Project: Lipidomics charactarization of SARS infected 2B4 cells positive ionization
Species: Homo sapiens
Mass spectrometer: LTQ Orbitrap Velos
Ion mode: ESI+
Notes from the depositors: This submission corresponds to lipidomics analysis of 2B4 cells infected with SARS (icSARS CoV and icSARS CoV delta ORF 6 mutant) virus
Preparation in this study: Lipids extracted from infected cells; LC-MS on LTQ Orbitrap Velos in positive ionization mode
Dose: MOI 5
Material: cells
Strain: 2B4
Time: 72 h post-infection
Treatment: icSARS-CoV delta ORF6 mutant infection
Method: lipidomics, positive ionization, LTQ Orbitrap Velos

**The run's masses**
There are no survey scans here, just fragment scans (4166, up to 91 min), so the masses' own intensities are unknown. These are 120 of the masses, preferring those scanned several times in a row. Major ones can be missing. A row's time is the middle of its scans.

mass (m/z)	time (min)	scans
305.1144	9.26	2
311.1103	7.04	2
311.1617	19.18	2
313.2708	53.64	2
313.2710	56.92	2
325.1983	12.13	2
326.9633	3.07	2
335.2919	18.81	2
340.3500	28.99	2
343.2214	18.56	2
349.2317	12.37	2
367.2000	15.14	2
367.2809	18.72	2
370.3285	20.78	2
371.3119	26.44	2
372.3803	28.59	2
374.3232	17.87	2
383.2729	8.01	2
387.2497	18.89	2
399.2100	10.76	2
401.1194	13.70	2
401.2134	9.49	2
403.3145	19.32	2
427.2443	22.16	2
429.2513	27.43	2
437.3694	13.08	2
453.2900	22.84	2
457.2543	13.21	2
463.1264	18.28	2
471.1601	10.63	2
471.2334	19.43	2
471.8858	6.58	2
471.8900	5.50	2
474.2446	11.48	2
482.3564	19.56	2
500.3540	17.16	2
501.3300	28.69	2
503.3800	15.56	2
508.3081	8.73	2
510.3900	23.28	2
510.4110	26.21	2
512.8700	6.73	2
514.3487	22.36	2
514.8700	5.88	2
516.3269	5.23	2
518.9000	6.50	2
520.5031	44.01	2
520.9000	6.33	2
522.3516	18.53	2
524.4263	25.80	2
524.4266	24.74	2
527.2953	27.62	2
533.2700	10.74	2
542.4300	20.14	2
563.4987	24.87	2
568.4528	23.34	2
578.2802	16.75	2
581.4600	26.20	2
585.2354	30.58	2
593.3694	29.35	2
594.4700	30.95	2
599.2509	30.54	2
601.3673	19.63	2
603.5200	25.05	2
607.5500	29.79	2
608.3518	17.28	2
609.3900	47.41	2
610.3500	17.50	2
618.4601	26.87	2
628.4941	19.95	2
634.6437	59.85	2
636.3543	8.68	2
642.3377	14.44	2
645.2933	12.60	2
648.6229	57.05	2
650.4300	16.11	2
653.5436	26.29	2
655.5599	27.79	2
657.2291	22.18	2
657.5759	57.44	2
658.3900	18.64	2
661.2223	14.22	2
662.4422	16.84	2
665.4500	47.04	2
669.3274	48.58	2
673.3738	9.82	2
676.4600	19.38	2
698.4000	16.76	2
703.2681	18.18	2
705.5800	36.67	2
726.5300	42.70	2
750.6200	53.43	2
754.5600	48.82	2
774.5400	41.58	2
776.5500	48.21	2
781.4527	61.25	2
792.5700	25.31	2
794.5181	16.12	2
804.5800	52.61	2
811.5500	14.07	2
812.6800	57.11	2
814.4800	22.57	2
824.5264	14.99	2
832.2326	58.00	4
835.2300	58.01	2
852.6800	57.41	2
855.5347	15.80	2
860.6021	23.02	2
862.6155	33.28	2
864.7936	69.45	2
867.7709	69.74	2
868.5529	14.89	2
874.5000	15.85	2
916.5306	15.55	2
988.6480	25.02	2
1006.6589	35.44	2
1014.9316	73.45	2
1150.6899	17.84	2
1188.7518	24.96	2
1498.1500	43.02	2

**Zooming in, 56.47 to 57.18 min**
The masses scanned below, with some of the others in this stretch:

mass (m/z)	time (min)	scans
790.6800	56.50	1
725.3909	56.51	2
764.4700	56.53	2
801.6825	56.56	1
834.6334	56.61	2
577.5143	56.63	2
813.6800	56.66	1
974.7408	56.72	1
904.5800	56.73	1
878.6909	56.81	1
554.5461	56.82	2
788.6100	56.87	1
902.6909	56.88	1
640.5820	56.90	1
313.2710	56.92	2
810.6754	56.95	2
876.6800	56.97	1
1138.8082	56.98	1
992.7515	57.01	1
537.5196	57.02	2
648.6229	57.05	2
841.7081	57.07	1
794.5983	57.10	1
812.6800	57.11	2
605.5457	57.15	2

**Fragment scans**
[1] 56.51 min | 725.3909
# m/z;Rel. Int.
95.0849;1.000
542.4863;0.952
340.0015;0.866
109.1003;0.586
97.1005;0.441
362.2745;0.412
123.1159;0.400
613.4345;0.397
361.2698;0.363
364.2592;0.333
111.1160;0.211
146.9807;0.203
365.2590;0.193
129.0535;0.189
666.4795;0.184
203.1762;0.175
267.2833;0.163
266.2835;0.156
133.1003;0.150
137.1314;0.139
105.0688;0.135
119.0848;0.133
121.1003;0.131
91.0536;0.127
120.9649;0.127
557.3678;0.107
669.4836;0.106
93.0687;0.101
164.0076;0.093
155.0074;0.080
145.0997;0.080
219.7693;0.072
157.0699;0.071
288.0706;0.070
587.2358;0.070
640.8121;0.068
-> Low-mass fragments fit 145.0997 C11H13+, 137.1314 C10H17+, 133.1003 C10H13+, 129.0535 C6H9O3+, 123.1159 C9H15+, 121.1003 C9H13+, 119.0848 C9H11+, 111.1160 C8H15+, 109.1003 C8H13+, 105.0688 C8H9+, 97.1005 C7H13+, 95.0849 C7H11+, 93.0687 C7H9+, 91.0536 C7H7+.

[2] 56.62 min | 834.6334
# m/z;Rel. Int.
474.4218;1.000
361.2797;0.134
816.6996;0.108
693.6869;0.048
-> Composition C49H89NO7P+; not identified further. This scan alone may not settle the call.

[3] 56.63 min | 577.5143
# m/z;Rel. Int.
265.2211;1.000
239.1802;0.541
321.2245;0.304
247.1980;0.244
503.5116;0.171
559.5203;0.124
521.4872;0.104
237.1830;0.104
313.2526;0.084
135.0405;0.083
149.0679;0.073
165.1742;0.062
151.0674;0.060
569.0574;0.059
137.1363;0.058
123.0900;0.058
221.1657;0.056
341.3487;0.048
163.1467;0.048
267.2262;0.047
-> Composition C37H69O4+; not identified further. This scan alone may not settle the call.

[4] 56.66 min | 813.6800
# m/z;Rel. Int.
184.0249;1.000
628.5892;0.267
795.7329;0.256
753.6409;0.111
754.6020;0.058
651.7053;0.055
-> Best ion formula, uncertain: C47H94N2O6P+. This scan alone may not settle the call.

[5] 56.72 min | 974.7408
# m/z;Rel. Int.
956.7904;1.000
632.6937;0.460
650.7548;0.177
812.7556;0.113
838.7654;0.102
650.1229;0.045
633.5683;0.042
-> Best ion formula, uncertain: C54H104NO13+. This scan alone may not settle the call. Some main peaks are unassigned, so the spectrum may be mixed.

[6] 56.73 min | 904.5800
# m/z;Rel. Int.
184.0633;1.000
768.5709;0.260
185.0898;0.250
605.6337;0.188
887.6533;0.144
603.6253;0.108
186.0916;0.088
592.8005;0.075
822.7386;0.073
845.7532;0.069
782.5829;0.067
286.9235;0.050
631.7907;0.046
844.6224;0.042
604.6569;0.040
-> Best ion formula, uncertain: C47H87NO13P+. This scan alone may not settle the call. Confidence 0.73.
Peak formulas, by exact mass: m/z 768.5709 C40H83NO10P+

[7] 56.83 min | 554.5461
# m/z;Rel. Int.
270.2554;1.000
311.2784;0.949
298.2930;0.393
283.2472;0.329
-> Best ion formula, uncertain: C35H72NO3+.

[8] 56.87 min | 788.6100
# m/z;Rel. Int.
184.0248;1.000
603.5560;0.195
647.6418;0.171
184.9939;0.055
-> Best ion formula, uncertain: C44H87NO8P+. This scan alone may not settle the call.

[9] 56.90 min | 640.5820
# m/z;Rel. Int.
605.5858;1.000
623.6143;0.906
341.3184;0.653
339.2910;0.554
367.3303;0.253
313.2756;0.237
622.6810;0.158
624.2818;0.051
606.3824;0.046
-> Best ion formula, uncertain: C39H78NO5+. This scan alone may not settle the call. Some main peaks are unassigned, so the spectrum may be mixed.

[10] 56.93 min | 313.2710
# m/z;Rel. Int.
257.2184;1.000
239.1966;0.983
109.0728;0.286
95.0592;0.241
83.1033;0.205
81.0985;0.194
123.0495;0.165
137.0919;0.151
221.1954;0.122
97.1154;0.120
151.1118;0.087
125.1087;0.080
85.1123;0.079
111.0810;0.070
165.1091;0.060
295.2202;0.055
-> Composition C19H37O3+; not identified further. This scan alone may not settle the call. Some main peaks are unassigned, so the spectrum may be mixed.

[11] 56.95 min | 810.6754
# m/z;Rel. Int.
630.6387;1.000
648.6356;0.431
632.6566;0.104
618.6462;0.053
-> Composition C48H92NO8+; not identified further. This scan alone may not settle the call.

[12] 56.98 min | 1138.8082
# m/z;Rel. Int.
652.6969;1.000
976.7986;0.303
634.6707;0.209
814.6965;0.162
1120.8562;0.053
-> Best ion formula, uncertain: C60H116NO18+. This scan alone may not settle the call.

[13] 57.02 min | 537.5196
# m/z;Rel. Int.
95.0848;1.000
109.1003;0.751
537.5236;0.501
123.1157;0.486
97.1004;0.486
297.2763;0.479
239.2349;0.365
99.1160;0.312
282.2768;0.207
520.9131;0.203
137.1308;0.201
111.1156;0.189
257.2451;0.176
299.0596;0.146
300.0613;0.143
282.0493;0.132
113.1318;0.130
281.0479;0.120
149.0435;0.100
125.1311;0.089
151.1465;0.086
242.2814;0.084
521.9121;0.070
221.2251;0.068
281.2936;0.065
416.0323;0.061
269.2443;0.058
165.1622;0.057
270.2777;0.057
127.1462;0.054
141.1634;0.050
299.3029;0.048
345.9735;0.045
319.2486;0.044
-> Ranked ion formulas (unconfirmed): C35H69O3+ 0.82. Top candidate: [M+H]+ of C35H68O3. Assuming C35H69O3+: fragment formulas: 297.2763 C19H37O2+, 257.2451 C16H33O2+, 239.2349 C16H31O+, 221.2251 C16H29+, 165.1622 C12H21+, 151.1465 C11H19+, 141.1634 C10H21+, 137.1308 C10H17+, 127.1462 C9H19+, 125.1311 C9H17+, 123.1157 C9H15+, 113.1318 C8H17+, 111.1156 C8H15+, 109.1003 C8H13+, 99.1160 C7H15+, 97.1004 C7H13+, 95.0848 C7H11+.

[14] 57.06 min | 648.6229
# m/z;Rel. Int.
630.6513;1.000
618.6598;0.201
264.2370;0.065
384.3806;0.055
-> Likely inorganic or metal-containing ion. Confidence 0.80.

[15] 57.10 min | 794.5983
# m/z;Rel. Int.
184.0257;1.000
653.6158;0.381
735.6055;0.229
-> Best ion formula, uncertain: C46H85NO7P+. This scan alone may not settle the call.

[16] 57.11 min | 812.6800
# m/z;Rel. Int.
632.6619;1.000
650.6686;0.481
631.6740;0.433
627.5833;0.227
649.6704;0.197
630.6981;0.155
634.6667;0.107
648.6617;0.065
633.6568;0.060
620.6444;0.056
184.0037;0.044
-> Best ion formula, uncertain: C48H92NO8+. The selected precursor is its M+2 isotope peak.

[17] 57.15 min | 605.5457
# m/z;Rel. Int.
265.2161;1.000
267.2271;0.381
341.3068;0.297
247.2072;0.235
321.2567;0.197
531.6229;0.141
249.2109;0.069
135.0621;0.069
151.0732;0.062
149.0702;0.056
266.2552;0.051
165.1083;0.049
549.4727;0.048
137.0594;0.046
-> Composition C39H73O4+; not identified further. This scan alone may not settle the call.

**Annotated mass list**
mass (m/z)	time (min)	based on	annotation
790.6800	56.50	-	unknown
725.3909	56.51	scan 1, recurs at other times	unknown (perhaps background, or a peak's tail)
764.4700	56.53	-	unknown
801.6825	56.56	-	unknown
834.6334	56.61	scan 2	probably C49H89NO7P+
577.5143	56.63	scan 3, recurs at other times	probably C37H69O4+ (perhaps background, or a peak's tail)
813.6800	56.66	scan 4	tentatively C47H94N2O6P+
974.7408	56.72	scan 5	tentatively C54H104NO13+ (the spectrum may be mixed)
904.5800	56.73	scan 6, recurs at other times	tentatively C47H87NO13P+ (perhaps background, or a peak's tail)
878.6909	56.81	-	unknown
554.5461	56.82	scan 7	tentatively C35H72NO3+
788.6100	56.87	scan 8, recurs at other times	tentatively C44H87NO8P+ (perhaps background, or a peak's tail)
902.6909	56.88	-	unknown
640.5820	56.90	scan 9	tentatively C39H78NO5+ (the spectrum may be mixed)
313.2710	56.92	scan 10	probably C19H37O3+ (the spectrum may be mixed)
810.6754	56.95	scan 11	probably C48H92NO8+
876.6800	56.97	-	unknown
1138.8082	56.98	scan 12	tentatively C60H116NO18+
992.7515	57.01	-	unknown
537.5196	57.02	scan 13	unknown
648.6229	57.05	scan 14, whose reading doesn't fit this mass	unknown
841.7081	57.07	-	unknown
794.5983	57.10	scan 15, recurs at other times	tentatively C46H85NO7P+ (perhaps background, or a peak's tail)
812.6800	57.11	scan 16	perhaps an isotope peak of C48H92NO8+
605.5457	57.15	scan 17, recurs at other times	probably C39H73O4+ (perhaps background, or a peak's tail)